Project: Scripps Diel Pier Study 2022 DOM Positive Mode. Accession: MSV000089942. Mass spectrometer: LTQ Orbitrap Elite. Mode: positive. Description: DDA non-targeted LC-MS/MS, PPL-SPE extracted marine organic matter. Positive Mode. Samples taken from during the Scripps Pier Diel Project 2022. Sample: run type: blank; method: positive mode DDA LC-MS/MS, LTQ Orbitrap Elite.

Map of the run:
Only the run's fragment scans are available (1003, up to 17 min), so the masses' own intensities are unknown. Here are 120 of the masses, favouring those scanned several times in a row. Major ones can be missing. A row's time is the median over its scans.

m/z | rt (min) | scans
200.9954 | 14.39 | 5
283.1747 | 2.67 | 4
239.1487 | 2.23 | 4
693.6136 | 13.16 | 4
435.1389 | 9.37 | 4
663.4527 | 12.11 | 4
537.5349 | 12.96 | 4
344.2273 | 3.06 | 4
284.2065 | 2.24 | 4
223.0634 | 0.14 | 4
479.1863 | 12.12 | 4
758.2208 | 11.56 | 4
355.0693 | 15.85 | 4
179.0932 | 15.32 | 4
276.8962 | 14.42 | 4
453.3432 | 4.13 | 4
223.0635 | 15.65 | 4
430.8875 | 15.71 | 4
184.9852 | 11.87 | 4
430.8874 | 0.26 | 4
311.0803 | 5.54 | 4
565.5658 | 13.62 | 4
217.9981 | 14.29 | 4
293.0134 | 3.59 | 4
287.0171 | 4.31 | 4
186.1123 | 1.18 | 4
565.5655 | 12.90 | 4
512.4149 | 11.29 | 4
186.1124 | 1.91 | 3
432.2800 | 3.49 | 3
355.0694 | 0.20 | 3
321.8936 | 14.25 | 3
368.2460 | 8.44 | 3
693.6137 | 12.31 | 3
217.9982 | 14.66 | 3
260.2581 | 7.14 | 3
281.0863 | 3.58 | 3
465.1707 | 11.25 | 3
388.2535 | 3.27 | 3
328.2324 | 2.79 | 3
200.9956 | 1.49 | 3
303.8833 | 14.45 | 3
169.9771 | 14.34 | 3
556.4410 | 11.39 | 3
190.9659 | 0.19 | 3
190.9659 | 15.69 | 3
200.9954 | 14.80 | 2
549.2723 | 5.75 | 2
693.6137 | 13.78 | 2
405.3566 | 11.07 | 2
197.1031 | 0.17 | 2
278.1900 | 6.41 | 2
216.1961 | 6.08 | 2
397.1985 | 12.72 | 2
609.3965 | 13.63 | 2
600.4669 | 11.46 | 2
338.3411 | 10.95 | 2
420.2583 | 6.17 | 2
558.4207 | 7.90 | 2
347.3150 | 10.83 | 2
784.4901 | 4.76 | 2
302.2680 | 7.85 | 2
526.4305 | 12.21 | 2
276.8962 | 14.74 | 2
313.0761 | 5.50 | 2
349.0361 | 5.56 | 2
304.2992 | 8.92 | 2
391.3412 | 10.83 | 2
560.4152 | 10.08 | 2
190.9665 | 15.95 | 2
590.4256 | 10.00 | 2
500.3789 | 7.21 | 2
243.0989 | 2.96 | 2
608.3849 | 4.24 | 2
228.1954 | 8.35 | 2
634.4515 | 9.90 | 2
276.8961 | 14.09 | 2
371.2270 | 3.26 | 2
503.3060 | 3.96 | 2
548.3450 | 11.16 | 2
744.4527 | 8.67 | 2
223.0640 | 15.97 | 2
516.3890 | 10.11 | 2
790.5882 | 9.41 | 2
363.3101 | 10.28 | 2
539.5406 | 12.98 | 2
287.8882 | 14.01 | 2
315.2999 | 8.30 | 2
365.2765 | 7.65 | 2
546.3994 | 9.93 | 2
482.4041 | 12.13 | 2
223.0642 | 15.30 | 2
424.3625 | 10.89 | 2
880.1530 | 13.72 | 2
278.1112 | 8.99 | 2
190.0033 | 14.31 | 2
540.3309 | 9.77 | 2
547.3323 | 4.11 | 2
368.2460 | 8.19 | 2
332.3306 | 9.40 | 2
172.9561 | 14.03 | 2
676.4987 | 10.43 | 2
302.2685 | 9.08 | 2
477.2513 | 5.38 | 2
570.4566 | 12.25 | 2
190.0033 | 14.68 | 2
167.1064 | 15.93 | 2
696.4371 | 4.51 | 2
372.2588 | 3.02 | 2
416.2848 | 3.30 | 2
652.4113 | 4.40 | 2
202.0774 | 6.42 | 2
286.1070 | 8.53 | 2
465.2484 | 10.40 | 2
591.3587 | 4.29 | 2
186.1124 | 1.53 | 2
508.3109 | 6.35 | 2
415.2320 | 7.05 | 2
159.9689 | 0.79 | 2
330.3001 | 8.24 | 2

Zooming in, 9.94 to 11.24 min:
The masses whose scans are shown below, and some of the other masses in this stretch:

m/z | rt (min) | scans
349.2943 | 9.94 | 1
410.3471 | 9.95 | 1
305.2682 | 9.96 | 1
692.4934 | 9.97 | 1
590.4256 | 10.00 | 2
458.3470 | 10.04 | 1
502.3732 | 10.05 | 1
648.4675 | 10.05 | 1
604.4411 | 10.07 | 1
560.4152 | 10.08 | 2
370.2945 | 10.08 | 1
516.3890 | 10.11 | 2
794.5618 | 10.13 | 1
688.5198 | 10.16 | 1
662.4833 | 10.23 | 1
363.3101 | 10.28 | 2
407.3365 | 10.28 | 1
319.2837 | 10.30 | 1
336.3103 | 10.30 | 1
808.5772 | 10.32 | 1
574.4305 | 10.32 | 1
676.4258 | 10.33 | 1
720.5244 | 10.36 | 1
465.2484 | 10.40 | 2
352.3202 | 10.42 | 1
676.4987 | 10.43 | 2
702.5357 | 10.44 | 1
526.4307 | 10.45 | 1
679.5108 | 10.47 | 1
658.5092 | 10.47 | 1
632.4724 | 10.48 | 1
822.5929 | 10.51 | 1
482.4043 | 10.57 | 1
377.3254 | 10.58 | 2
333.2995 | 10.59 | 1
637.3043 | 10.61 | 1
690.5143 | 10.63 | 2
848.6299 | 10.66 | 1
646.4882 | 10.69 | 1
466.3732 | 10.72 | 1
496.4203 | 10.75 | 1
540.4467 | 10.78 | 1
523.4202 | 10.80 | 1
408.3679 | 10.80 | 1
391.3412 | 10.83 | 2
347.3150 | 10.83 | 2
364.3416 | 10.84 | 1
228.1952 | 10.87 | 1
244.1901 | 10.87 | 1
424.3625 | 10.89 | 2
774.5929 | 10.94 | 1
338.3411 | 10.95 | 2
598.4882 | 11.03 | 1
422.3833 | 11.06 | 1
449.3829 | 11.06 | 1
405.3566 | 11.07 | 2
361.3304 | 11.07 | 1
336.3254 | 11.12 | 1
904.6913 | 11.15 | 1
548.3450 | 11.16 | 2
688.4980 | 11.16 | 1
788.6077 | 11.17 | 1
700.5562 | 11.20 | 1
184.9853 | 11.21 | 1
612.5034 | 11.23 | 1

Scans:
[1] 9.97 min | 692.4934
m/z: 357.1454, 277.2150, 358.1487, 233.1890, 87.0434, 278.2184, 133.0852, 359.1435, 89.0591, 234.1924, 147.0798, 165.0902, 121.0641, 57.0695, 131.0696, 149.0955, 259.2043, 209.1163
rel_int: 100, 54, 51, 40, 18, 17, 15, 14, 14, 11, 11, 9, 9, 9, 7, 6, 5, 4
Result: Small ions: 149.0955 C10H13O+, 131.0696 C6H11O3+, 121.0641 C8H9O+, 89.0591 C4H9O2+, 87.0434 C4H7O2+, 57.0695 C4H9+. No formula scored well. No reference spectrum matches.

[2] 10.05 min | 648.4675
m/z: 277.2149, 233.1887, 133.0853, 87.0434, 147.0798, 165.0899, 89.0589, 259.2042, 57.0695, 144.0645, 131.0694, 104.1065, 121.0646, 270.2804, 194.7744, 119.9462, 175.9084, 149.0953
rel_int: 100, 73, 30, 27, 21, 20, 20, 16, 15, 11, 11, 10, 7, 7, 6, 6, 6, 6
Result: Ion C34H66NO10+, likely [M+NH4]+ of C34H62O10; structure open. (p = 0.86). Likely class: Benzene and substituted derivatives. A better scan would help confirm this.
Chance of each structure for C34H62O10 [M+NH4]+: CCOCCOCCOCCOCCOCCOCCOCCOCCOCCOc1ccc(C(C)(C)CC(C)(C)C)cc1 (in silico) (15%) | something else (85%)
Peaks: m/z 57.0695 C4H9+ | m/z 87.0434 C4H7O2+ | m/z 121.0646 C8H9O+ | m/z 131.0694 C6H11O3+ | m/z 147.0798 C10H11O+ | m/z 149.0953 C10H13O+ | m/z 165.0899 C10H13O2+ | m/z 233.1887 C16H25O+ | m/z 259.2042 C18H27O+ | m/z 277.2149 C18H29O2+

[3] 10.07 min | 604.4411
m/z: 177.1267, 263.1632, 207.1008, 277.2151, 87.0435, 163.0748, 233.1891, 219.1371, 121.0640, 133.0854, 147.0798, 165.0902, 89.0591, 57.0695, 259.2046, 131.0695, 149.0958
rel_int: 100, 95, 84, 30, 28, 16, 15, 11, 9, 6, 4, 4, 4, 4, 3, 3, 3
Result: Ion C32H62NO9+, likely [M+NH4]+ of C32H58O9; structure open. (p = 0.71).
Peaks: m/z 87.0435 C4H7O2+ | m/z 121.0640 C8H9O+ | m/z 147.0798 C10H11O+ | m/z 163.0748 C10H11O2+ | m/z 165.0902 C10H13O2+ | m/z 177.1267 C12H17O+ | m/z 207.1008 C12H15O3+ | m/z 219.1371 C14H19O2+ | m/z 233.1891 C16H25O+ | m/z 263.1632 C16H23O3+ | m/z 277.2151 C18H29O2+

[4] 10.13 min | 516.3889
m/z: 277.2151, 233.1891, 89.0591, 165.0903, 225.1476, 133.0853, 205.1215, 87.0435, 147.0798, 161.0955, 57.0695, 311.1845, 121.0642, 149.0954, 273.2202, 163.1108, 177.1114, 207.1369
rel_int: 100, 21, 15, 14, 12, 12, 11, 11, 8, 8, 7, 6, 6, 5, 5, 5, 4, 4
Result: Ion C28H54NO7+, likely [M+NH4]+ of C28H50O7; structure open. (p = 0.87).
Chance of each structure for C28H50O7 [M+NH4]+: CCOCCOCCOCCOCCOCCOCCOc1ccc(C(C)(C)CC(C)(C)C)cc1 (in silico) (7%) | CCCCCCCCCCc1ccc(OCCOCCOCCOCCOCCOCCO)cc1 (4%) | something else (89%)
Peaks: m/z 57.0695 C4H9+ | m/z 87.0435 C4H7O2+ | m/z 121.0642 C8H9O+ | m/z 147.0798 C10H11O+ | m/z 149.0954 C10H13O+ | m/z 161.0955 C11H13O+ | m/z 163.1108 C11H15O+ | m/z 165.0903 C10H13O2+ | m/z 205.1215 C13H17O2+ | m/z 225.1476 C13H21O3+ | m/z 233.1891 C16H25O+ | m/z 273.2202 C19H29O+ | m/z 277.2151 C18H29O2+

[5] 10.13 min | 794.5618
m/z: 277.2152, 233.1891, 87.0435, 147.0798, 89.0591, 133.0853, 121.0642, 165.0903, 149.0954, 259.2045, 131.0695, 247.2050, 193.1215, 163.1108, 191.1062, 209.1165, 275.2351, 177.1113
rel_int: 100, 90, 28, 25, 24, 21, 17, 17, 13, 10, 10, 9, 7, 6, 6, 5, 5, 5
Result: Ion C41H80NO13+, likely [M+NH4]+ of C41H76O13; structure open. (p = 0.80).
Peaks: m/z 87.0435 C4H7O2+ | m/z 89.0591 C4H9O2+ | m/z 121.0642 C8H9O+ | m/z 131.0695 C6H11O3+ | m/z 147.0798 C10H11O+ | m/z 149.0954 C10H13O+ | m/z 163.1108 C11H15O+ | m/z 165.0903 C10H13O2+ | m/z 177.1113 C8H17O4+ | m/z 191.1062 C12H15O2+ | m/z 193.1215 C12H17O2+ | m/z 209.1165 C12H17O3+ | m/z 233.1891 C16H25O+ | m/z 247.2050 C17H27O+ | m/z 259.2045 C18H27O+ | m/z 275.2351 C19H31O+ | m/z 277.2152 C18H29O2+

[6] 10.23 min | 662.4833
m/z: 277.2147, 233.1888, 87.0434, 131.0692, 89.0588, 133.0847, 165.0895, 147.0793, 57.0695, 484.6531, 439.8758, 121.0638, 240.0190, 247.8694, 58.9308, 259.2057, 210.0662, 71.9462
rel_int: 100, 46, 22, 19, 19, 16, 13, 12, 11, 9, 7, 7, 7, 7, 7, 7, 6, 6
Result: Tentative formulas, best first: C35H68NO10+, score 0.69. If C35H68NO10+: fragments: 277.2147 C18H29O2+, 233.1888 C16H25O+, 165.0895 C10H13O2+, 147.0793 C10H11O+, 131.0692 C6H11O3+, 121.0638 C8H9O+, 87.0434 C4H7O2+, 57.0695 C4H9+. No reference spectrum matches.

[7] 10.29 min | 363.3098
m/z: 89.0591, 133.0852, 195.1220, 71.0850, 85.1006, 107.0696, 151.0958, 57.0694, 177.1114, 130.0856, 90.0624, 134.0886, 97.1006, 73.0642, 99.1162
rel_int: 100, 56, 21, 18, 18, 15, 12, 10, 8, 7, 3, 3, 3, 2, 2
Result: [M+H]+ of C20H42O5; probably 3,6,9,12-Tetraoxatetracosan-1-ol, CCCCCCCCCCCCOCCOCCOCCOCCO or a near isomer. (p = 0.72). Likely class: Organooxygen compounds.
Peaks: m/z 57.0694 C4H9+ | m/z 71.0850 C5H11+ | m/z 85.1006 C6H13+ | m/z 107.0696 C4H11O3+ | m/z 151.0958 C6H15O4+ | m/z 195.1220 C8H19O5+

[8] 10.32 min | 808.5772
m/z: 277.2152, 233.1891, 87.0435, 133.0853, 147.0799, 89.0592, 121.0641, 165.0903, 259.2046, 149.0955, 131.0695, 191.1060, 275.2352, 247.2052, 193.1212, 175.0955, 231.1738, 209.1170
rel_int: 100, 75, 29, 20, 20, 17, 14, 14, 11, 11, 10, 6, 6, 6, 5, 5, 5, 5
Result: Ion C42H82NO13+, likely [M+NH4]+ of C42H78O13; structure open. (p = 0.82).
Chance of each structure for C42H78O13 [M+NH4]+: CCCCCCCCc1ccc(OCCOCCOCCOCCOCCOCCOCCOCCOCCOCCOCCOCCOCCCC)cc1 (7%) | CC(C)CCCCC(CC(C)C)c1ccc(OCCOCCOCCOCCOCCOCCOCCOCCOCCOCCOCCOCCO)cc1 (3%) | something else (90%)
Peaks: m/z 87.0435 C4H7O2+ | m/z 89.0592 C4H9O2+ | m/z 121.0641 C8H9O+ | m/z 131.0695 C6H11O3+ | m/z 147.0799 C10H11O+ | m/z 149.0955 C10H13O+ | m/z 165.0903 C10H13O2+ | m/z 175.0955 C8H15O4+ | m/z 191.1060 C12H15O2+ | m/z 193.1212 C12H17O2+ | m/z 209.1170 C12H17O3+ | m/z 231.1738 C16H23O+ | m/z 233.1891 C16H25O+ | m/z 247.2052 C17H27O+ | m/z 259.2046 C18H27O+ | m/z 275.2352 C19H31O+ | m/z 277.2152 C18H29O2+

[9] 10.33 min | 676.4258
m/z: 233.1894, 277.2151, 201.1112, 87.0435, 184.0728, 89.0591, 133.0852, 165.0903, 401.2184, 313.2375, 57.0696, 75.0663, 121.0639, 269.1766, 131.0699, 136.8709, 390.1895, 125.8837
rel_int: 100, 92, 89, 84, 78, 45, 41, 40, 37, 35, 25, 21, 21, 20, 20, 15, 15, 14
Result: Small ions: 165.0903 C10H13O2+, 131.0699 C6H11O3+, 121.0639 C8H9O+, 89.0591 C4H9O2+, 87.0435 C4H7O2+, 57.0696 C4H9+. No formula scored well. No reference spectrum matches.

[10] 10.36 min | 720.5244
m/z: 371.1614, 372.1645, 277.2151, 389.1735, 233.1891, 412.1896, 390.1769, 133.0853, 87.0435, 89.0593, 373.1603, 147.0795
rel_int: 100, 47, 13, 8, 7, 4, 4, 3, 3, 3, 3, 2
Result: Ion formula probably C38H74NO11+. A better scan would help confirm this.

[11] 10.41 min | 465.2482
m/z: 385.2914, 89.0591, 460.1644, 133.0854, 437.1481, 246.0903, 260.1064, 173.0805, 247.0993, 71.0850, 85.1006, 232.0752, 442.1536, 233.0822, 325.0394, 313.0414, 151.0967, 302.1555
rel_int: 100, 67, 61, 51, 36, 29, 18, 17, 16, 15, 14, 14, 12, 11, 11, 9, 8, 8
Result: Precursor loses SO3 to 385.2914. Small ions: 151.0967 C7H11N4+, 89.0591 C4H9O2+, 85.1006 C6H13+, 71.0850 C5H11+. No formula scored well. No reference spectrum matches.

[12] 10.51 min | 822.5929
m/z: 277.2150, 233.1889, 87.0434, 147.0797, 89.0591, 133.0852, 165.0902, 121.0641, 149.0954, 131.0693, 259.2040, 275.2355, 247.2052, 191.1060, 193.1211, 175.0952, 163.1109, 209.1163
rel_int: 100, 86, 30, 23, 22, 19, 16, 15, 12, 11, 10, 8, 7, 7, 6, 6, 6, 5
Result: Ion C43H84NO13+, likely [M+NH4]+ of C43H80O13; structure open. (p = 0.78).
Peaks: m/z 87.0434 C4H7O2+ | m/z 89.0591 C4H9O2+ | m/z 121.0641 C8H9O+ | m/z 131.0693 C6H11O3+ | m/z 147.0797 C10H11O+ | m/z 149.0954 C10H13O+ | m/z 163.1109 C11H15O+ | m/z 165.0902 C10H13O2+ | m/z 175.0952 C8H15O4+ | m/z 191.1060 C12H15O2+ | m/z 193.1211 C12H17O2+ | m/z 209.1163 C12H17O3+ | m/z 233.1889 C16H25O+ | m/z 247.2052 C17H27O+ | m/z 259.2040 C18H27O+ | m/z 275.2355 C19H31O+ | m/z 277.2150 C18H29O2+

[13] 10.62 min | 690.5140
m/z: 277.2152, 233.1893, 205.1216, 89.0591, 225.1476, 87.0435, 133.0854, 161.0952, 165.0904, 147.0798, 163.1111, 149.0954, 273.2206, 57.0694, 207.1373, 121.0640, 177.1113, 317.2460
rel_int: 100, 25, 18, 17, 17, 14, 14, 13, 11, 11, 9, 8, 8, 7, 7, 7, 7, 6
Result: Ion C37H72NO10+, likely [M+NH4]+ of C37H68O10; structure open. (p = 0.88).
Peaks: m/z 57.0694 C4H9+ | m/z 87.0435 C4H7O2+ | m/z 121.0640 C8H9O+ | m/z 147.0798 C10H11O+ | m/z 149.0954 C10H13O+ | m/z 161.0952 C11H13O+ | m/z 163.1111 C11H15O+ | m/z 165.0904 C10H13O2+ | m/z 205.1216 C13H17O2+ | m/z 207.1373 C13H19O2+ | m/z 225.1476 C13H21O3+ | m/z 233.1893 C16H25O+ | m/z 273.2206 C19H29O+ | m/z 277.2152 C18H29O2+ | m/z 317.2460 C21H33O2+

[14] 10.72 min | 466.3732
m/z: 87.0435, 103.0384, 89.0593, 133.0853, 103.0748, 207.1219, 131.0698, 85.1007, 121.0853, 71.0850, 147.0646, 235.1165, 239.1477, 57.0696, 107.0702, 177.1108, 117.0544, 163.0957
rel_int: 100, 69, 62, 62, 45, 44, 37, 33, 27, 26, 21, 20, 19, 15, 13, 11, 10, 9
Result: Ion formula probably C24H52NO7+. (p = 0.52).
Chance of each structure for C24H48O7 [M+NH4]+: CCCCCCCCCCCCCCOCCOCCOCCOCCOCC(=O)O (31%) | something else (69%)
Peaks: m/z 57.0696 C4H9+ | m/z 71.0850 C5H11+ | m/z 85.1007 C6H13+ | m/z 87.0435 C4H7O2+ | m/z 103.0384 C4H7O3+ | m/z 103.0748 C5H11O2+ | m/z 107.0702 C4H11O3+ | m/z 117.0544 C5H9O3+ | m/z 121.0853 C5H13O3+ | m/z 131.0698 C6H11O3+ | m/z 147.0646 C6H11O4+ | m/z 163.0957 C7H15O4+ | m/z 207.1219 C9H19O5+ | m/z 235.1165 C10H19O6+ | m/z 239.1477 C10H23O6+

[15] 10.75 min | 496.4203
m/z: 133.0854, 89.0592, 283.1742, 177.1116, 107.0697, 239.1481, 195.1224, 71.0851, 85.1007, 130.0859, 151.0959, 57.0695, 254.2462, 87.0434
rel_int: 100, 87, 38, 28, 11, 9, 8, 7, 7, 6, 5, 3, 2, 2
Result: Ion C26H58NO7+, likely [M+NH4]+ of C26H54O7; structure open. (p = 0.90). Likely class: Organooxygen compounds.
Peaks: m/z 71.0851 C5H11+ | m/z 85.1007 C6H13+ | m/z 107.0697 C4H11O3+ | m/z 151.0959 C6H15O4+ | m/z 195.1224 C8H19O5+ | m/z 239.1481 C10H23O6+ | m/z 283.1742 C12H27O7+

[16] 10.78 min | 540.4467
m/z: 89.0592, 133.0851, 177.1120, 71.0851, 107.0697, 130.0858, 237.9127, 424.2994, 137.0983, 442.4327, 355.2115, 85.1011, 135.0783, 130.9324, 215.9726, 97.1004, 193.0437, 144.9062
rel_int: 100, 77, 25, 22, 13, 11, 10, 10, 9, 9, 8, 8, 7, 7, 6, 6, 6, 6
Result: Ion C28H62NO8+, likely [M+NH4]+ of C28H58O8; structure open. (p = 0.93). Likely class: Organooxygen compounds.
Chance of each structure for C28H58O8 [M+NH4]+: CCCCCCCCCCCCCCOCCOCCOCCOCCOCCOCCOCCO (53%) | something else (47%)
Peaks: m/z 71.0851 C5H11+ | m/z 85.1011 C6H13+ | m/z 97.1004 C7H13+ | m/z 107.0697 C4H11O3+

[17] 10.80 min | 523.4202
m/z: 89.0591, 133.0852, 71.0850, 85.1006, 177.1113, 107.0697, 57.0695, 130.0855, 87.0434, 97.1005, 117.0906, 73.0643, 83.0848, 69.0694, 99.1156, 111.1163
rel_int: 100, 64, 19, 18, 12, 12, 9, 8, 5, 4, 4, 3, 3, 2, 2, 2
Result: Comes out with scan 16, and the two masses fit one molecule, C28H58O8, as [M+NH4]+ there and [M+H]+ here. The ion is then C28H59O8+.
Peaks: m/z 57.0695 C4H9+ | m/z 71.0850 C5H11+ | m/z 85.1006 C6H13+ | m/z 87.0434 C4H7O2+ | m/z 97.1005 C7H13+ | m/z 107.0697 C4H11O3+ | m/z 117.0906 C6H13O2+

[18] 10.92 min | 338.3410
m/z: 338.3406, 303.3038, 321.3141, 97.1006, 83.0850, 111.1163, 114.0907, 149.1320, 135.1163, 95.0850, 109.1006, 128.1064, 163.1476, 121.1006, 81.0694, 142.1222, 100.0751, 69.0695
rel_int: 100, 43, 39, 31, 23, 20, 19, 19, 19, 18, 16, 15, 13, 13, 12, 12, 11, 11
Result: The ion is C22H44NO+. (p = 1.00). Likely class: Fatty Acyls.
Peaks: m/z 69.0695 C5H9+ | m/z 81.0694 C6H9+ | m/z 83.0850 C6H11+ | m/z 95.0850 C7H11+ | m/z 97.1006 C7H13+ | m/z 100.0751 C5H10NO+ | m/z 109.1006 C8H13+ | m/z 111.1163 C8H15+ | m/z 114.0907 C6H12NO+ | m/z 121.1006 C9H13+ | m/z 128.1064 C7H14NO+ | m/z 135.1163 C10H15+ | m/z 142.1222 C8H16NO+ | m/z 149.1320 C11H17+ | m/z 163.1476 C12H19+ | m/z 303.3038 C22H39+ | m/z 321.3141 C22H41O+ | m/z 338.3406 C22H44NO+ (precursor)

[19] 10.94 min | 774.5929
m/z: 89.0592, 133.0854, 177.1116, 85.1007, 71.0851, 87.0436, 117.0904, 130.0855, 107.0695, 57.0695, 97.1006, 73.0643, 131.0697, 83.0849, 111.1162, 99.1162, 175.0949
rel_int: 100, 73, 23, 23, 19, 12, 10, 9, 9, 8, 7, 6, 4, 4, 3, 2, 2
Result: Ion C39H84NO13+, likely [M+NH4]+ of C39H80O13; structure open. (p = 0.96). Likely class: Organooxygen compounds.
Chance of each structure for C39H80O13 [M+NH4]+: CCCCCCCCCCCCCCCOCCOCCOCCOCCOCCOCCOCCOCCOCCOCCOCCOCCO (49%) | something else (51%)
Peaks: m/z 57.0695 C4H9+ | m/z 71.0851 C5H11+ | m/z 73.0643 C4H9O+ | m/z 85.1007 C6H13+ | m/z 87.0436 C4H7O2+ | m/z 89.0592 C4H9O2+ | m/z 97.1006 C7H13+ | m/z 107.0695 C4H11O3+ | m/z 117.0904 C6H13O2+ | m/z 131.0697 C6H11O3+ | m/z 177.1116 C8H17O4+

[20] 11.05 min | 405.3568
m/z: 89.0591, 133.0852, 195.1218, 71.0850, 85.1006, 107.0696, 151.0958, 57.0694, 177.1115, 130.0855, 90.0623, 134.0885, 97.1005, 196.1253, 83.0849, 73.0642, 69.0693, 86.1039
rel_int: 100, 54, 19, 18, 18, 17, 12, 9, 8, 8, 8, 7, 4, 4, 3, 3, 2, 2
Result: Ion C23H49O5+, likely [M+H]+ of C23H48O5; structure open. (p = 0.99). Likely class: Organooxygen compounds.
Peaks: m/z 57.0694 C4H9+ | m/z 71.0850 C5H11+ | m/z 85.1006 C6H13+ | m/z 107.0696 C4H11O3+ | m/z 151.0958 C6H15O4+ | m/z 195.1218 C8H19O5+

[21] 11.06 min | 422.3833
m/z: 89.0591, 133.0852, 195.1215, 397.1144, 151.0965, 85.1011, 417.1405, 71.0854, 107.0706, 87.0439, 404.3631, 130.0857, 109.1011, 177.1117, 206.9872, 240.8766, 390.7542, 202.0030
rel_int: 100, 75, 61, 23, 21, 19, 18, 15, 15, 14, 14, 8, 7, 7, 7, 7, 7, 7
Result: Comes out with scan 20, and together they fit one molecule, C23H48O5, as [M+H]+ there and [M+NH4]+ here. So this ion is probably C23H52NO5+.
Peaks: m/z 71.0854 C5H11+ | m/z 85.1011 C6H13+ | m/z 87.0439 C4H7O2+ | m/z 107.0706 C4H11O3+ | m/z 109.1011 C8H13+ | m/z 151.0965 C6H15O4+ | m/z 195.1215 C8H19O5+

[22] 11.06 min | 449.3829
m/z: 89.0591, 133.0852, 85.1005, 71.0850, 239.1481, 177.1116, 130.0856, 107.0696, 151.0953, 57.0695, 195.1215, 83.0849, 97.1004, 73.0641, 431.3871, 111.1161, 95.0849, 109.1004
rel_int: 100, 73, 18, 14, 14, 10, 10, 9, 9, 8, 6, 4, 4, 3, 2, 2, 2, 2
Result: [M+H]+ of C25H52O6; a weak lead is CCCCCCCCCCCCCCCOCCOCCOCCOCCOCCO or something close to it. (p = 0.62). Likely class: Organooxygen compounds.
Peaks: m/z 57.0695 C4H9+ | m/z 71.0850 C5H11+ | m/z 83.0849 C6H11+ | m/z 85.1005 C6H13+ | m/z 107.0696 C4H11O3+ | m/z 151.0953 C6H15O4+ | m/z 195.1215 C8H19O5+ | m/z 239.1481 C10H23O6+

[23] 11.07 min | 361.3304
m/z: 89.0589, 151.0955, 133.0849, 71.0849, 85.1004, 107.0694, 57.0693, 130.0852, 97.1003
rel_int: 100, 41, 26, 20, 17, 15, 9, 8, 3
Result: [M+H]+ of C21H44O4; a weak lead is 2-[2-(2-pentadecoxyethoxy)ethoxy]ethanol, CCCCCCCCCCCCCCCOCCOCCOCCO or something close to it. (p = 0.67). Likely class: Organooxygen compounds.
Peaks: m/z 57.0693 C4H9+ | m/z 71.0849 C5H11+ | m/z 85.1004 C6H13+ | m/z 107.0694 C4H11O3+ | m/z 151.0955 C6H15O4+

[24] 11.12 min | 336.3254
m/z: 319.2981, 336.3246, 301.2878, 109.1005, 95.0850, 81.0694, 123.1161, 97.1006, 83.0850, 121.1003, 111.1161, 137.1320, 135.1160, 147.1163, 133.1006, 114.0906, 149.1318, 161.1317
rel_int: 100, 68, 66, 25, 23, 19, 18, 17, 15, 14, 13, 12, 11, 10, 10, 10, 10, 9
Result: The ion is C22H42NO+. (p = 0.98).
Peaks: m/z 81.0694 C6H9+ | m/z 83.0850 C6H11+ | m/z 95.0850 C7H11+ | m/z 97.1006 C7H13+ | m/z 109.1005 C8H13+ | m/z 111.1161 C8H15+ | m/z 114.0906 C6H12NO+ | m/z 121.1003 C9H13+ | m/z 123.1161 C9H15+ | m/z 135.1160 C10H15+ | m/z 137.1320 C10H17+ | m/z 147.1163 C11H15+ | m/z 149.1318 C11H17+ | m/z 161.1317 C12H17+ | m/z 301.2878 C22H37+ | m/z 319.2981 C22H39O+ | m/z 336.3246 C22H42NO+ (precursor)

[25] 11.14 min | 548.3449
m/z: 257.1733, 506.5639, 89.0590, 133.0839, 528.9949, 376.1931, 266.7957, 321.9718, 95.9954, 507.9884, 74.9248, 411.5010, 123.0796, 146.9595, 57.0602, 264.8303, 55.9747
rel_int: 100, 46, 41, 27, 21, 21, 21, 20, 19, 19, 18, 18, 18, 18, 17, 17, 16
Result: Small ions: 123.0796 C8H11O+, 89.0590 C4H9O2+. No formula scored well. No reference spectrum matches.

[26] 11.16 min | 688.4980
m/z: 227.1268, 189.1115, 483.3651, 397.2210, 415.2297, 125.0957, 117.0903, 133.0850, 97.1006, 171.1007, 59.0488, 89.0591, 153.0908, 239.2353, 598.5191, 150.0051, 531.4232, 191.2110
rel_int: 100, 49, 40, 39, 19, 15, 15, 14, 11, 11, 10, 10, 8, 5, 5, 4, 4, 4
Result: Ion formula probably C37H70NO10+.
Peaks: m/z 59.0488 C3H7O+ | m/z 97.1006 C7H13+ | m/z 117.0903 C6H13O2+ | m/z 125.0957 C8H13O+ | m/z 153.0908 C9H13O2+ | m/z 171.1007 C9H15O3+ | m/z 189.1115 C9H17O4+ | m/z 227.1268 C12H19O4+ | m/z 239.2353 C16H31O+ | m/z 415.2297 C21H35O8+ | m/z 483.3651 C28H51O6+ | m/z 531.4232 C30H59O7+

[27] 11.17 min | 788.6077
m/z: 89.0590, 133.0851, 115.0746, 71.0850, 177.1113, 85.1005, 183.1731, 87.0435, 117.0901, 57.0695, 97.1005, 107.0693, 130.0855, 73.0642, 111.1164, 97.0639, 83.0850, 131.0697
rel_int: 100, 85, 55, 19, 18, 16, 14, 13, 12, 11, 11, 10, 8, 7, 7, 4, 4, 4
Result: Ion C40H86NO13+, likely [M+NH4]+ of C40H82O13; structure open. (p = 0.95). Likely class: Organooxygen compounds.
Peaks: m/z 57.0695 C4H9+ | m/z 71.0850 C5H11+ | m/z 73.0642 C4H9O+ | m/z 83.0850 C6H11+ | m/z 85.1005 C6H13+ | m/z 87.0435 C4H7O2+ | m/z 89.0590 C4H9O2+ | m/z 97.0639 C6H9O+ | m/z 97.1005 C7H13+ | m/z 107.0693 C4H11O3+ | m/z 111.1164 C8H15+ | m/z 115.0746 C6H11O2+ | m/z 117.0901 C6H13O2+ | m/z 177.1113 C8H17O4+ | m/z 183.1731 C12H23O+

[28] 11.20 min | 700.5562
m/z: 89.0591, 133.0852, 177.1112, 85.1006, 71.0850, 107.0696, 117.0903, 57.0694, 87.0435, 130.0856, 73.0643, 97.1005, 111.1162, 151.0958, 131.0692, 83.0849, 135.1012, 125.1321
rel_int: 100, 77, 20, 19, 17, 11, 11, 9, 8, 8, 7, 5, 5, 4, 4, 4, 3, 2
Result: Ion C36H78NO11+, likely [M+NH4]+ of C36H74O11; structure open. (p = 0.94). Likely class: Organooxygen compounds.
Chance of each structure for C36H74O11 [M+NH4]+: CCCCCCCCCCCCCCCCOCCOCCOCCOCCOCCOCCOCCOCCOCCOCCO (50%) | something else (50%)
Peaks: m/z 57.0694 C4H9+ | m/z 71.0850 C5H11+ | m/z 73.0643 C4H9O+ | m/z 85.1006 C6H13+ | m/z 87.0435 C4H7O2+ | m/z 89.0591 C4H9O2+ | m/z 97.1005 C7H13+ | m/z 107.0696 C4H11O3+ | m/z 111.1162 C8H15+ | m/z 117.0903 C6H13O2+ | m/z 131.0692 C6H11O3+ | m/z 151.0958 C6H15O4+ | m/z 177.1112 C8H17O4+

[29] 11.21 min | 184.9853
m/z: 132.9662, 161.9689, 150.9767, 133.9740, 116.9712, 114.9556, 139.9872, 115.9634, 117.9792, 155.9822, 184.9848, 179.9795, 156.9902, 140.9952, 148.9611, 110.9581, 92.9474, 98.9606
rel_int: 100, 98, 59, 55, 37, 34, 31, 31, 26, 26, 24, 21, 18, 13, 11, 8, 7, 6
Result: Likely inorganic or metal-containing ion. (p = 0.80)

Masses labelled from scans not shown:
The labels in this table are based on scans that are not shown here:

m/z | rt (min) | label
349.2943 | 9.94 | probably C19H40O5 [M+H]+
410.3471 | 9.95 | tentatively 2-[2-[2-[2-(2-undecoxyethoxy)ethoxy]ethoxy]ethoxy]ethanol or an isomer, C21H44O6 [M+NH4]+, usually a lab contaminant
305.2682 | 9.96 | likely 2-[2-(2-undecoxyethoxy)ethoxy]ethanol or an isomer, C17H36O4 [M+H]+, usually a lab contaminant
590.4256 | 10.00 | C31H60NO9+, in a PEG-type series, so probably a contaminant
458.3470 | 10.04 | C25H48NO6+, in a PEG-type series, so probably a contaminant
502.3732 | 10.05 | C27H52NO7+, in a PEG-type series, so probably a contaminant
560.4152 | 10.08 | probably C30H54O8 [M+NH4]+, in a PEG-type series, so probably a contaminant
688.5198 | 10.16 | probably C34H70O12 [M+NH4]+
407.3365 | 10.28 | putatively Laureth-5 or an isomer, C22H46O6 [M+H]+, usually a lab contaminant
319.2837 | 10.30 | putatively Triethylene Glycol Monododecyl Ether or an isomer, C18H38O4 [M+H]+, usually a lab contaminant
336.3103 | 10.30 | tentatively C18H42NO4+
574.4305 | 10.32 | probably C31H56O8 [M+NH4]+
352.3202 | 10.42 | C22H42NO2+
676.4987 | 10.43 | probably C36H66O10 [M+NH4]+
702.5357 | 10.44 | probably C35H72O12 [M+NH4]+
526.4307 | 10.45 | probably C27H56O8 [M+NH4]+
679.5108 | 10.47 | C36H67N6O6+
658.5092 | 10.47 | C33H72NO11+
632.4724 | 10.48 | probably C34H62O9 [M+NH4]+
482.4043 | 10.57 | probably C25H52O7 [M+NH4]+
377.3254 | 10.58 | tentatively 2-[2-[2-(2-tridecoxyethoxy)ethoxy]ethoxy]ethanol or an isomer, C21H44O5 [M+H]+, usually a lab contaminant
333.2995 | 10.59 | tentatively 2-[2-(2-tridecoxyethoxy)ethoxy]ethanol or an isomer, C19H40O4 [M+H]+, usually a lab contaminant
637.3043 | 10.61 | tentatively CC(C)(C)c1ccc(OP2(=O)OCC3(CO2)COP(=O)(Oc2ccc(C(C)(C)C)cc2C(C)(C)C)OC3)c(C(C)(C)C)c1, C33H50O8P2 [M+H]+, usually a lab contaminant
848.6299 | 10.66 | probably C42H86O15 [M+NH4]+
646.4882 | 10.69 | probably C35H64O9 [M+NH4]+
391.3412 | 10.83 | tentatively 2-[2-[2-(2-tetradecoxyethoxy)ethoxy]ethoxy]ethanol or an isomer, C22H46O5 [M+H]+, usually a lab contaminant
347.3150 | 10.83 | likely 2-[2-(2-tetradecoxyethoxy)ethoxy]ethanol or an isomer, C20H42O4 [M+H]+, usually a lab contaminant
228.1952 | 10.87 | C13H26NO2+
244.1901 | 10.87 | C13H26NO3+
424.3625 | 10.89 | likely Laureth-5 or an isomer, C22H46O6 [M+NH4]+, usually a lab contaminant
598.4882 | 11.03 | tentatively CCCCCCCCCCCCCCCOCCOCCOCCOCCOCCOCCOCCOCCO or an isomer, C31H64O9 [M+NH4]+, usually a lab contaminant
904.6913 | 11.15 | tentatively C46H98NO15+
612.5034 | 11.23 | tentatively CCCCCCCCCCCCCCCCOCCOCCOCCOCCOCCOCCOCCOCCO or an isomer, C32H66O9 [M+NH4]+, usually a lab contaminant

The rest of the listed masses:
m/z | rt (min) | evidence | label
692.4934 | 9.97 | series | likely an ethoxylated polymer, one of a series 44.026 Da apart in neutral mass
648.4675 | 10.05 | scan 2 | probably C34H62O10 [M+NH4]+, in a PEG-type series, so probably a contaminant
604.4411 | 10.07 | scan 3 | probably C32H58O9 [M+NH4]+, in a PEG-type series, so probably a contaminant
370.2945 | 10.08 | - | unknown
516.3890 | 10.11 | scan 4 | probably C28H50O7 [M+NH4]+, in a PEG-type series, so probably a contaminant
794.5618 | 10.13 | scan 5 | probably C41H76O13 [M+NH4]+
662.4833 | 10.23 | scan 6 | unknown
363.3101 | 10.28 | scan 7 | likely 3,6,9,12-Tetraoxatetracosan-1-ol or an isomer, C20H42O5 [M+H]+, usually a lab contaminant
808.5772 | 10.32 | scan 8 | probably C42H78O13 [M+NH4]+
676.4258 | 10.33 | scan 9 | unknown
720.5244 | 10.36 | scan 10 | tentatively C38H74NO11+
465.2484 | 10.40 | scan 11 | unknown
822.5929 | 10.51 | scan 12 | probably C43H80O13 [M+NH4]+
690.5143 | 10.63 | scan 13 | probably C37H68O10 [M+NH4]+
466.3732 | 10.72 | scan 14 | tentatively C24H52NO7+
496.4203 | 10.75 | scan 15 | probably C26H54O7 [M+NH4]+
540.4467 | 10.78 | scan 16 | probably C28H58O8 [M+NH4]+
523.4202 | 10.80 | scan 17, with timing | probably [M+H]+ of the molecule that gives 540.4467 (C28H58O8)
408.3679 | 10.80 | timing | probably [M+NH4]+ of the molecule that gives 391.3412 (C22H46O5), usually a lab contaminant
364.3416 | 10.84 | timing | probably [M+NH4]+ of the molecule that gives 347.3150 (likely 2-[2-(2-tetradecoxyethoxy)ethoxy]ethanol or an isomer), usually a lab contaminant
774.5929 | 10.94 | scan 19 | probably C39H80O13 [M+NH4]+
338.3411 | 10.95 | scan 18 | C22H44NO+
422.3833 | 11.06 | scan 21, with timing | probably [M+NH4]+ of the molecule that gives 405.3566 (C23H48O5)
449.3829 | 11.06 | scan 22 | tentatively CCCCCCCCCCCCCCCOCCOCCOCCOCCOCCO or an isomer, C25H52O6 [M+H]+, usually a lab contaminant
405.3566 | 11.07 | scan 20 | probably C23H48O5 [M+H]+
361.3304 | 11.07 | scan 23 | tentatively 2-[2-(2-pentadecoxyethoxy)ethoxy]ethanol or an isomer, C21H44O4 [M+H]+, usually a lab contaminant
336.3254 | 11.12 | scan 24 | C22H42NO+
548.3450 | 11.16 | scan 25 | unknown
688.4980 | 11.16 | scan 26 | tentatively C37H70NO10+
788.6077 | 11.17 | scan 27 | probably C40H82O13 [M+NH4]+
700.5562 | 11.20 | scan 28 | probably C36H74O11 [M+NH4]+
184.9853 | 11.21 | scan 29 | probably an inorganic or metal-containing ion

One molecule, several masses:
- At 10.78 min, 2 masses probably come from one molecule, C28H58O8: 540.4467 [M+NH4]+ and 523.4202 [M+H]+.
- At 10.83 min, 2 masses probably come from one molecule, tentatively 2-[2-[2-(2-tetradecoxyethoxy)ethoxy]ethoxy]ethanol or an isomer (C22H46O5), usually a lab contaminant: 391.3412 [M+H]+ and 408.3679 [M+NH4]+.
- At 10.83 min, 2 masses probably come from one molecule, likely 2-[2-(2-tetradecoxyethoxy)ethoxy]ethanol or an isomer (C20H42O4), usually a lab contaminant: 347.3150 [M+H]+ and 364.3416 [M+NH4]+.
- At 11.07 min, 2 masses probably come from one molecule, C23H48O5: 405.3566 [M+H]+ and 422.3833 [M+NH4]+.